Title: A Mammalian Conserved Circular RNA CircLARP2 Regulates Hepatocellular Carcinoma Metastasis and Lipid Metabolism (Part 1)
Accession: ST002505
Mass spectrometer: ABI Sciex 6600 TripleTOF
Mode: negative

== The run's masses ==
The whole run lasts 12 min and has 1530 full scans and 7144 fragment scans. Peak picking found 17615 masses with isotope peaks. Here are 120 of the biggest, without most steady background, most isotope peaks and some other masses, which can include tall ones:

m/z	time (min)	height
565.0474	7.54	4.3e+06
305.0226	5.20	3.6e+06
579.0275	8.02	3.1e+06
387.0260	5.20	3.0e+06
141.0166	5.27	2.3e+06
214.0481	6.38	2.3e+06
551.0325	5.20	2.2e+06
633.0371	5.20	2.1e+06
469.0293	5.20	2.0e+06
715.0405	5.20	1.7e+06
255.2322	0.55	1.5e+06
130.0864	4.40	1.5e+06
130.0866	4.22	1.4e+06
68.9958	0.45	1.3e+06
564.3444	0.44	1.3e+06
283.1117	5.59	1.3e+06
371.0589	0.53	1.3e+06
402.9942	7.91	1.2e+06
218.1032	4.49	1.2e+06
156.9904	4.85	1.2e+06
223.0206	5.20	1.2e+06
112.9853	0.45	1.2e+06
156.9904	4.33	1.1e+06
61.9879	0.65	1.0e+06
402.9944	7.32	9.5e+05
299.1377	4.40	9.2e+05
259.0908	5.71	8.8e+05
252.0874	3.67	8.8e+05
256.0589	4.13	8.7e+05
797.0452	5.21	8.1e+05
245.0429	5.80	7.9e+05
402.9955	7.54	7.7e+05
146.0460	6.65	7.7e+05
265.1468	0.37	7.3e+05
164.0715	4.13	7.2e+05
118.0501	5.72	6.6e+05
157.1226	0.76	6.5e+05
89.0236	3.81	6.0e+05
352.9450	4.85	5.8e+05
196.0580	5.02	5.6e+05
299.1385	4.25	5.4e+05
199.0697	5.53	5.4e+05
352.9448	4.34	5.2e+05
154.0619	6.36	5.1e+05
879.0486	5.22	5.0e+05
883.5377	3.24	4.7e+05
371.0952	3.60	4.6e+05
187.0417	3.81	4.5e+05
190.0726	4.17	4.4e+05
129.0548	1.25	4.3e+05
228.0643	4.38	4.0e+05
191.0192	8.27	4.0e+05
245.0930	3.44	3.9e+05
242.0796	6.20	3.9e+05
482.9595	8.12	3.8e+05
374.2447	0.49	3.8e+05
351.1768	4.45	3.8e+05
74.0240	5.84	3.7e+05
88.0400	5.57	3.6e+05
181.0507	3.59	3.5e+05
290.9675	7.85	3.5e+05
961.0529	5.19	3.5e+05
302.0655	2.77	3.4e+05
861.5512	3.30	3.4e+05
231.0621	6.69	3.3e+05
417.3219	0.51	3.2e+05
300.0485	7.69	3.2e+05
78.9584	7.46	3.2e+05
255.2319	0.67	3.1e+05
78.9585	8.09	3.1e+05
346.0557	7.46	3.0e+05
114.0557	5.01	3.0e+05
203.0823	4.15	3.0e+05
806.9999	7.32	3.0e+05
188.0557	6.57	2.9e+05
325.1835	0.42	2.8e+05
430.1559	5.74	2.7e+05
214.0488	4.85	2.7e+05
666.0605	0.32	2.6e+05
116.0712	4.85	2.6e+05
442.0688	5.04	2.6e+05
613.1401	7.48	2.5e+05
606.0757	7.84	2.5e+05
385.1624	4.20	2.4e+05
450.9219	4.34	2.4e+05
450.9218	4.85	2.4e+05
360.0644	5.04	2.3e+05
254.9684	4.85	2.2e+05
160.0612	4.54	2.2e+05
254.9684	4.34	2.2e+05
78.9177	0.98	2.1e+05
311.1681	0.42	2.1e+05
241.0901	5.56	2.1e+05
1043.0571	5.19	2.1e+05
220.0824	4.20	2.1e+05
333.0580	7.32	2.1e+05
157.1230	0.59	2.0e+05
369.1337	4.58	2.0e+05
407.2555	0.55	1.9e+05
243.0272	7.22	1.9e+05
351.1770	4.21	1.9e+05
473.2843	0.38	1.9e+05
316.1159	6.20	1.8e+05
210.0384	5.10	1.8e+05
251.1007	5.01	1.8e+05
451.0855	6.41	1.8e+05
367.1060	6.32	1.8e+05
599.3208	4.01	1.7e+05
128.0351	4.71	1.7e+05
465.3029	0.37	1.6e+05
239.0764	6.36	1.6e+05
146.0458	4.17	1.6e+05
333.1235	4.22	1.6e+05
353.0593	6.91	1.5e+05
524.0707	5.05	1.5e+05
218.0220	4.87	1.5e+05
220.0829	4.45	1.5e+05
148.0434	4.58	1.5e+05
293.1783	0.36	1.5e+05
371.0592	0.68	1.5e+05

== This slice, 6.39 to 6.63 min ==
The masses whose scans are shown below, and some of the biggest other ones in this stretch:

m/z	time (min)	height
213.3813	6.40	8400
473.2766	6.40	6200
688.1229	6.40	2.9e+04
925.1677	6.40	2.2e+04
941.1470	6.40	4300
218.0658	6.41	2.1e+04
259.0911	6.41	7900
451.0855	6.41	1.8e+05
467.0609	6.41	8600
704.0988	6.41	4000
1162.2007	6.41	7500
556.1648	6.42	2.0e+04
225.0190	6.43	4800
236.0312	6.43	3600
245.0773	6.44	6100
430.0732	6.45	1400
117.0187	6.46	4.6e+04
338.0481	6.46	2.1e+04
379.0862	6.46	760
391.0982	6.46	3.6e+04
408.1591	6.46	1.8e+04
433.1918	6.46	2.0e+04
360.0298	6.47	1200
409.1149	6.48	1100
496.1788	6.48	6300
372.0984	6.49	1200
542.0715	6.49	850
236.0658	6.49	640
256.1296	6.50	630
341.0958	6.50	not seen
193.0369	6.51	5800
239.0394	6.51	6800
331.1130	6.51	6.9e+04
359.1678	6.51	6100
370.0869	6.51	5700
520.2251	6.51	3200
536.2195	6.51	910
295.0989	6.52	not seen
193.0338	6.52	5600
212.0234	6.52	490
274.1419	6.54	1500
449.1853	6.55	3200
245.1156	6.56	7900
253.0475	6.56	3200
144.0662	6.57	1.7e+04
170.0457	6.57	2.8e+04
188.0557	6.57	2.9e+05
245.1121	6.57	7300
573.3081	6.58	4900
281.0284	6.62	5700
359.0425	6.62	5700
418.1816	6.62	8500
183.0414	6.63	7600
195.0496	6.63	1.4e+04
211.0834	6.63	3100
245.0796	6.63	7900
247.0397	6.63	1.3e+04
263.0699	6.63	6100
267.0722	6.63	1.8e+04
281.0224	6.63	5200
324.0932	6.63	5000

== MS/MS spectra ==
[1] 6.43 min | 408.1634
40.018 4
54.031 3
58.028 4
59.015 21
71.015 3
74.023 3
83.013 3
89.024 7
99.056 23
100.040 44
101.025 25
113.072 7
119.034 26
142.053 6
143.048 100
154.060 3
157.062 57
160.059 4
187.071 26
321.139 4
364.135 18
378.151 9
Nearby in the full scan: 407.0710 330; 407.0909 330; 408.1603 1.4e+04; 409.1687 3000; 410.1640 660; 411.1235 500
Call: Fragments with one fitting formula: 113.072 C5H9N2O-, 101.025 C4H5O3-, 89.024 C3H5O3-, 59.015 C2H3O2-. Ranked ion formulas (unconfirmed): C16H22N7O6-, score 0.10. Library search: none.

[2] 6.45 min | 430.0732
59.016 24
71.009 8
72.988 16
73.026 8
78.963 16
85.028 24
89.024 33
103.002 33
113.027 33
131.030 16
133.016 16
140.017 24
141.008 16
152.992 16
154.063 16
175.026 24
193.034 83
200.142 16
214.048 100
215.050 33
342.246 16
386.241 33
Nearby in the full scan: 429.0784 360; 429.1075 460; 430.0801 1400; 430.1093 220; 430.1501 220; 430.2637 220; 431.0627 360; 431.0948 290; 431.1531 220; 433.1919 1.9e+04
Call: Fragments with one fitting formula: 89.024 C3H5O3-. Formula: undetermined. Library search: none.

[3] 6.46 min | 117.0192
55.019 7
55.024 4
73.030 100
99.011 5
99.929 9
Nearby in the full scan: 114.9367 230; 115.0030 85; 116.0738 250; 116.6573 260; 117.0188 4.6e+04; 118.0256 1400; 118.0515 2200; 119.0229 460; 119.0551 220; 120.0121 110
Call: [M-H]- of C4H6O4, probably Succinic acid, O=C(O)CCC(=O)O.
Peak formulas, by exact mass: 73.030 C3H5O2- (loss of CO2); 55.019 C3H3O- (loss of CH2O3)
Ranked candidates for C4H6O4 [M-H]-: Succinic acid, O=C(O)CCC(=O)O 0.73; something else 0.27

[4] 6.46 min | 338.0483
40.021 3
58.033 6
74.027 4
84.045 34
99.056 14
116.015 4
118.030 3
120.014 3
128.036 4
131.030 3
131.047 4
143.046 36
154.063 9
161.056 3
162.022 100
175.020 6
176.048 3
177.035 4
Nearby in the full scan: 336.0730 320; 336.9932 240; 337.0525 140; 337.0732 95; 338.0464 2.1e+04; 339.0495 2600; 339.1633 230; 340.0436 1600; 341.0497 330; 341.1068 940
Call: C10H16N3O6S2-; most likely C10H17N3O6S2 as [M-H]-. No structure assigned. Likely class: Carboxylic acids and derivatives.
Peak formulas, by exact mass: 162.022 C5H8NO3S- (loss of C5H8N2O3S); 143.046 C5H7N2O3- (loss of C5H9NO3S2); 128.036 C5H6NO3-; 99.056 C4H7N2O-; 84.045 C4H6NO-
Ranked candidates for C10H17N3O6S2 [M-H]-: CC(=O)NC(CSSCC(N)C(=O)NCC(=O)O)C(=O)O (in silico) 0.22; something else 0.78

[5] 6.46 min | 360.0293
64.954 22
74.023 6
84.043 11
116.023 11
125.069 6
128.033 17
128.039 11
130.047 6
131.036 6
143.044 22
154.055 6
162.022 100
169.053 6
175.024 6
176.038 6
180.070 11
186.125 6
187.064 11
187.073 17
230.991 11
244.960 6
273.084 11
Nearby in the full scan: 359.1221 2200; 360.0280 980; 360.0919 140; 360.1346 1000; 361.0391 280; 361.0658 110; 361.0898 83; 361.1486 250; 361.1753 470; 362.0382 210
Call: Comes out with scan 4, and together they fit one molecule, C10H17N3O6S2, as [M-H]- there and [M+Na-2H]- here. So this ion is probably C10H15N3NaO6S2-.
Peak formulas, by exact mass: 244.960 C8H5O5S2-; 230.991 C7H7N2O3S2- (loss of C3H8NNaO3); 180.070 C6H14NO3S- (loss of C4HN2NaO3S); 176.038 C6H10NO3S- (loss of C4H5N2NaO3S); 162.022 C5H8NO3S- (loss of C5H7N2NaO3S); 154.055 C4H12NO3S-; 143.044 C3H8N2NaO3-; 130.047 C3H9NNaO3-; 128.033 C3H7NNaO3-; 125.069 C4H10N2NaO-; 116.023 C4H3N3Na-; 84.043 C2H7NNaO-

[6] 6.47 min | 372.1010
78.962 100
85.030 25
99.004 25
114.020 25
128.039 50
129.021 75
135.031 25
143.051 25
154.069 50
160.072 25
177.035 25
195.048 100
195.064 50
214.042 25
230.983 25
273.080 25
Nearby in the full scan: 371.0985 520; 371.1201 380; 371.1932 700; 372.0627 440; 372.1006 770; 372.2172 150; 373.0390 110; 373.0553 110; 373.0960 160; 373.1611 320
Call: Fragments with one fitting formula: 114.020 C4H4NO3-, 85.030 C4H5O2-. Formula: undetermined. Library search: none. The spectrum may be mixed.

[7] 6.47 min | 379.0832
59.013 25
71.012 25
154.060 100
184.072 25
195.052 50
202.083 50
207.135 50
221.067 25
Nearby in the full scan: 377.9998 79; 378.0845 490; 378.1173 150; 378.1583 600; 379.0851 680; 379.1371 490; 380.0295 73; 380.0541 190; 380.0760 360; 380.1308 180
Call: Fragments with one fitting formula: 59.013 C2H3O2-. Formula: undetermined. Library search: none.

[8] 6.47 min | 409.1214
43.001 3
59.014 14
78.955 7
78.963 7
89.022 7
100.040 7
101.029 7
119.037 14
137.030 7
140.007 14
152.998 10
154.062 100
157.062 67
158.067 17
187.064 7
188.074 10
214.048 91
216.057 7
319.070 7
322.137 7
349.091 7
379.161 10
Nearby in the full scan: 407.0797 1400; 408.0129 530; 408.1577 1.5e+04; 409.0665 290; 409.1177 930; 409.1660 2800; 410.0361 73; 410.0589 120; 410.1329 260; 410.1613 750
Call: Fragments with one fitting formula: 100.040 C4H6NO2-, 59.014 C2H3O2-. Formula: undetermined. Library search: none. The spectrum may be mixed.

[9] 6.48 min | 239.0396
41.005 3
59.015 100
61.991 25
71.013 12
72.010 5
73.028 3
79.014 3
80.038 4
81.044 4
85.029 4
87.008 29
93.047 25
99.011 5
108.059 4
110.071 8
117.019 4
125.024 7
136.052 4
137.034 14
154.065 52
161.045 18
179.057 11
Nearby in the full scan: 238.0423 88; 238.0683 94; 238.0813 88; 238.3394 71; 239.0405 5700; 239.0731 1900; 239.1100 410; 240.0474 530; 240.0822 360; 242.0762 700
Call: Tentative composition C7H11O9-. Another ion of the same compound would help confirm this.
Peak formulas, by exact mass: 161.045 C6H9O5- (loss of CH2O4); 125.024 C6H5O3-; 87.008 C3H3O3- (loss of C4H8O6); 71.013 C3H3O2- (loss of C4H8O7); 59.015 C2H3O2- (loss of C5H8O7)

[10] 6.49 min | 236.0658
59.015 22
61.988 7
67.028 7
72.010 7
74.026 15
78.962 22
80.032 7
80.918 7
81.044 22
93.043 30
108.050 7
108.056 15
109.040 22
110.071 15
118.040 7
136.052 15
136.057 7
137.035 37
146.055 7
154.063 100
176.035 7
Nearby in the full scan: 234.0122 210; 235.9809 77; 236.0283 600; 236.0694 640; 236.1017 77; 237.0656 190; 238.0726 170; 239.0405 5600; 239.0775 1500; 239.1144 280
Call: Fragments with one fitting formula: 74.026 C2H4NO2-, 72.010 C2H2NO2-, 59.015 C2H3O2-. Formula: undetermined. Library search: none.

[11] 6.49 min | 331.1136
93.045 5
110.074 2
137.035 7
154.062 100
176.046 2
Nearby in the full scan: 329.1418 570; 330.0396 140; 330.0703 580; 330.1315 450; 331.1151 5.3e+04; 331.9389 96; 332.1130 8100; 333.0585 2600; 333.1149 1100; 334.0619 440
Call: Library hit: histidine; C6H9N3O2; [2M+Na-2H]-; NC(Cc1cnc[nH]1)C(=O)O.
Peak formulas, by exact mass: 176.046 C8H6N3O2- (loss of C4H10N3NaO2); 154.062 C6H8N3O2- (loss of C6H8N3NaO2); 137.035 C6H5N2O2- (piece *C(Cc1cnc[nH]1)C(=O)O); 93.045 C5H5N2-

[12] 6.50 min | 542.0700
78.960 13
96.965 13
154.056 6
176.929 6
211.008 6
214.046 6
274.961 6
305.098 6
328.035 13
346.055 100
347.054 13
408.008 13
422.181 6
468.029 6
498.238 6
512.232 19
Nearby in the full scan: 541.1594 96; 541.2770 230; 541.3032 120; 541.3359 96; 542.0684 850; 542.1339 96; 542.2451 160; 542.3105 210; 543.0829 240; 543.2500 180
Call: The ion is C15H22N5O13P2-.

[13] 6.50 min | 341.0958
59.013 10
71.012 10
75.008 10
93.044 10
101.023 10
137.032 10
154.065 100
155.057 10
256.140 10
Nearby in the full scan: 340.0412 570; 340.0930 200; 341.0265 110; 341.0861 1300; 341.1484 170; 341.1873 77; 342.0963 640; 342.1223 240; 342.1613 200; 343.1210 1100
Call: Fragments with one fitting formula: 75.008 C2H3O3-, 59.013 C2H3O2-. Formula: undetermined. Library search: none.

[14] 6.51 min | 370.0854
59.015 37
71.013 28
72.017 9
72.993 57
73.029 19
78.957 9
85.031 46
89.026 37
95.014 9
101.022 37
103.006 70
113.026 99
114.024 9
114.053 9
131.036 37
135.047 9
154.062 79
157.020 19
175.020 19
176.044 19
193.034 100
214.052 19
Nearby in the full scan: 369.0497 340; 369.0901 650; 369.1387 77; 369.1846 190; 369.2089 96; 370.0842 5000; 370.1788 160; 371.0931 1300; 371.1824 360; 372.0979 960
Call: Fragments with one fitting formula: 95.014 C5H3O2-, 73.029 C3H5O2-, 72.993 C2HO3-, 71.013 C3H3O2-, 59.015 C2H3O2-. Formula: undetermined. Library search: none.

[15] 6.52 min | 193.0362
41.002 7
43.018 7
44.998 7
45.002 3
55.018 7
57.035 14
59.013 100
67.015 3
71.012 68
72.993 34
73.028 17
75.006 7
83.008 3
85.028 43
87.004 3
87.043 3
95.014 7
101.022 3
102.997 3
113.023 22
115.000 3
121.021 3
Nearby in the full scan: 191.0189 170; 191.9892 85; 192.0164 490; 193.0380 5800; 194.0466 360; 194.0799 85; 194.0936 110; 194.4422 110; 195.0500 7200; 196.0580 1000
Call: The ion is C6H9O7-. Likely class: Organooxygen compounds.
Peak formulas, by exact mass: 95.014 C5H3O2-; 85.028 C4H5O2- (loss of C2H4O5); 72.993 C2HO3- (loss of C4H8O4); 59.013 C2H3O2- (loss of C4H6O5); 57.035 C3H5O- (loss of C3H4O6); 55.018 C3H3O- (loss of C3H6O6); 44.998 CHO2- (loss of C5H8O5); 41.002 C2HO- (loss of C4H8O6)

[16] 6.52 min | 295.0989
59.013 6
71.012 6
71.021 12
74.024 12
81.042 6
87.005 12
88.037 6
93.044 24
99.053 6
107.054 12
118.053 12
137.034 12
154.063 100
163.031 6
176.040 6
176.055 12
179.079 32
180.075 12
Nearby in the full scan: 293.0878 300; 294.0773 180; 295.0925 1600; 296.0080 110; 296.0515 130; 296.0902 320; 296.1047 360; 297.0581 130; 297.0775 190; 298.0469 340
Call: Fragments with one fitting formula: 74.024 C2H4NO2-, 59.013 C2H3O2-. Formula: undetermined. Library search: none.

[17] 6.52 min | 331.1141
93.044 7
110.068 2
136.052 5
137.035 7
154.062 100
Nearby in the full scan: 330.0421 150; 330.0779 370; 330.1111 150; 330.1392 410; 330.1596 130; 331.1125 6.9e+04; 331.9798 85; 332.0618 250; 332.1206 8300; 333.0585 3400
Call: [2M+Na-2H]-, C6H9N3O2, NC(Cc1cnc[nH]1)C(=O)O, histidine [level 2].
Peak formulas, by exact mass: 154.062 C6H8N3O2- (loss of C6H8N3NaO2); 137.035 C6H5N2O2- (piece *C(Cc1cnc[nH]1)C(=O)O); 136.052 C6H6N3O- (piece *C(=O)C(N)Cc1cnc[nH]1); 93.044 C3H6N2Na-

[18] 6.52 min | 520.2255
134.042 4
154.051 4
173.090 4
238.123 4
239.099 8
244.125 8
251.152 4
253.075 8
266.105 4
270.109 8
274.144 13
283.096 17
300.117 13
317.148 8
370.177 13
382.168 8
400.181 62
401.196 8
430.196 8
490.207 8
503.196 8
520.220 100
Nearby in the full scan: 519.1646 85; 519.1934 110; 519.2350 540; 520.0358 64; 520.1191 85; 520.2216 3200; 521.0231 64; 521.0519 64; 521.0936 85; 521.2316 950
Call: Mass differences fit NH3 to 503.196, C8H13NO5 to 317.148. Ranked ion formulas (unconfirmed): C27H33F3N3O2S-, score 0.47. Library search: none.

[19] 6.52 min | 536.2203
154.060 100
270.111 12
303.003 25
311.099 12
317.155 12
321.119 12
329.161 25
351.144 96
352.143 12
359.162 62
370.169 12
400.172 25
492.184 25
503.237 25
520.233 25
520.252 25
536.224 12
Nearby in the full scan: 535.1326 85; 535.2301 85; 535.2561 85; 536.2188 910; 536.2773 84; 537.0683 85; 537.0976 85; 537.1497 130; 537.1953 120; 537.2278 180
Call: Ranked ion formulas (unconfirmed): C27H33F3N3O3S-, score 0.38. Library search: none.

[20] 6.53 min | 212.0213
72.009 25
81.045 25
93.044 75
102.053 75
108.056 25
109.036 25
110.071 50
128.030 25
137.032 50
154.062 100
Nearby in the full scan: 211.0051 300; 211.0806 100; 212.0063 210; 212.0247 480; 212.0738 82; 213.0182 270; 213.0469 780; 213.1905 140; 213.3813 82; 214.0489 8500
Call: Fragments with one fitting formula: 81.045 C4H5N2-, 72.009 C2H2NO2-. Formula: undetermined. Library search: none.

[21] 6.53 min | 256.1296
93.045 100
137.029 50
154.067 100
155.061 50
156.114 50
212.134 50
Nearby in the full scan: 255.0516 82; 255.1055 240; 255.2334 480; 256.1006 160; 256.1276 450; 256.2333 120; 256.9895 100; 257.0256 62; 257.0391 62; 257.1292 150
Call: Tentative composition C11H18N3O4-. Another ion of the same compound would help confirm this. The spectrum may be mixed.
Peak formulas, by exact mass: 156.114 C7H14N3O- (loss of C4H4O3); 155.061 C10H7N2-; 93.045 C5H5N2- (loss of C6H13NO4)

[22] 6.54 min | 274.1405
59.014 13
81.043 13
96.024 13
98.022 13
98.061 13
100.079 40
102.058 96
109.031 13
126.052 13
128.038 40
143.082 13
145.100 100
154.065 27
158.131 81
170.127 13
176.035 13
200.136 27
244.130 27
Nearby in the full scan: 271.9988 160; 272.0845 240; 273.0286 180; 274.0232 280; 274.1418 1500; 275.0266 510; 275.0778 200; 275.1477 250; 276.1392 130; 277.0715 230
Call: C11H20N3O5-; most likely C11H21N3O5 as [M-H]-. No structure assigned. Some main peaks are unassigned, so the spectrum may be mixed.

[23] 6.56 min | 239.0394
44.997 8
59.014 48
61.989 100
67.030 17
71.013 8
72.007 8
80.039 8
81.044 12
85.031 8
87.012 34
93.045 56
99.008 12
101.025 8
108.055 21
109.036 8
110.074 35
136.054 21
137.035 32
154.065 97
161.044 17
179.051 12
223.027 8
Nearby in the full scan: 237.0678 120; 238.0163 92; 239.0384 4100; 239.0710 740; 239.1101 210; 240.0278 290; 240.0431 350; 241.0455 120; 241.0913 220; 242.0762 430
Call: Tentative composition C7H11O9-. Another ion of the same compound would help confirm this. Some main peaks are unassigned, so the spectrum may be mixed.

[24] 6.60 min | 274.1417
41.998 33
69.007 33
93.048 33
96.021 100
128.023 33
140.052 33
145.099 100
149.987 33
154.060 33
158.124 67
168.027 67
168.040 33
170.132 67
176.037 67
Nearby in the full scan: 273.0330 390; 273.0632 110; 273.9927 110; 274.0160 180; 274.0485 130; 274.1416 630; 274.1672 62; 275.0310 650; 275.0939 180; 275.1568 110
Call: C11H20N3O5-; most likely C11H21N3O5 as [M-H]-. No structure assigned. A better scan would help confirm this. The spectrum may be mixed.
Peak formulas, by exact mass: 145.099 C6H13N2O2- (loss of C5H7NO3); 128.023 C4H4N2O3-•; 96.021 C3H2N3O- (loss of C8H18O4); 41.998 CNO-
Ranked candidates for C11H21N3O5 [M-H]-: lysylglutamic acid, NCCCCC(N)C(=O)NC(CCC(=O)O)C(=O)O 0.11; something else 0.89

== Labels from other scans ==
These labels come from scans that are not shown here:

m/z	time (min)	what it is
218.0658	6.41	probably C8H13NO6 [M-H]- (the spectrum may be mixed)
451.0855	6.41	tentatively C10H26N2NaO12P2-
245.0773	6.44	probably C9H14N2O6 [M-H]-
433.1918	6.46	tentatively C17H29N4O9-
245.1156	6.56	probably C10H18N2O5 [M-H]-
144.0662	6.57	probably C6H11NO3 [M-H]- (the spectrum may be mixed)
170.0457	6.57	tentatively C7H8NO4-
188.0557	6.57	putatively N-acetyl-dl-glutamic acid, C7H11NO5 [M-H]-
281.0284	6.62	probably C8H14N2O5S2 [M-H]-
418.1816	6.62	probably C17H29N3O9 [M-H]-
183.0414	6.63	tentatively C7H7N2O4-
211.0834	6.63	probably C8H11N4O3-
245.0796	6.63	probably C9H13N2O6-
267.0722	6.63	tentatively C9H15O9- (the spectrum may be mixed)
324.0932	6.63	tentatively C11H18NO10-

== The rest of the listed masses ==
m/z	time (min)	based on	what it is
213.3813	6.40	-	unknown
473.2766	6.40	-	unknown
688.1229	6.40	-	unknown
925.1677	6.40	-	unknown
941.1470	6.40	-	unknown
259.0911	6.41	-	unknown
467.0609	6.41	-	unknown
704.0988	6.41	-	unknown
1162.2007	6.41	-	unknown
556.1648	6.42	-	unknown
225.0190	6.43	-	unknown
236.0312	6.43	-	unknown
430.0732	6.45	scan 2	unknown
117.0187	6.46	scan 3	likely Succinic acid, C4H6O4 [M-H]-
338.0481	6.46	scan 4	probably C10H17N3O6S2 [M-H]-
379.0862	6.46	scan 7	unknown
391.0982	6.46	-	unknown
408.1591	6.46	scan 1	unknown
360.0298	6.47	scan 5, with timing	probably [M+Na-2H]- of the molecule that gives 338.0481 (C10H17N3O6S2)
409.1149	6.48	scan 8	unknown
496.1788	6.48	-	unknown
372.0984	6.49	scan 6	unknown
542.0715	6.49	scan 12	probably C15H22N5O13P2-
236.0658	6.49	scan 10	unknown
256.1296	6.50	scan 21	tentatively C11H18N3O4- (the spectrum may be mixed)
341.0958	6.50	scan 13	unknown
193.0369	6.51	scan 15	C6H9O7-
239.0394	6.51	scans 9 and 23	tentatively C7H11O9-
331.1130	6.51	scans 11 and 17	putatively histidine, C6H9N3O2 [2M+Na-2H]-
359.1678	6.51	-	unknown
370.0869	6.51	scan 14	unknown
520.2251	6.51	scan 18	unknown
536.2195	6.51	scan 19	unknown
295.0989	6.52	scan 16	unknown
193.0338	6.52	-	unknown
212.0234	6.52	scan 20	unknown
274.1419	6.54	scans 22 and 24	probably C11H21N3O5 [M-H]- (the spectrum may be mixed)
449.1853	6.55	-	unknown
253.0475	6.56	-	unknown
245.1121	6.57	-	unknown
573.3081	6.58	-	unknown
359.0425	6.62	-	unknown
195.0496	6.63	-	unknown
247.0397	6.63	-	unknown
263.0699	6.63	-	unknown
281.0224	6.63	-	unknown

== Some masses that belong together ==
- At 6.46 min, 2 masses probably come from one molecule, C10H17N3O6S2: 338.0481 [M-H]- and 360.0298 [M+Na-2H]-.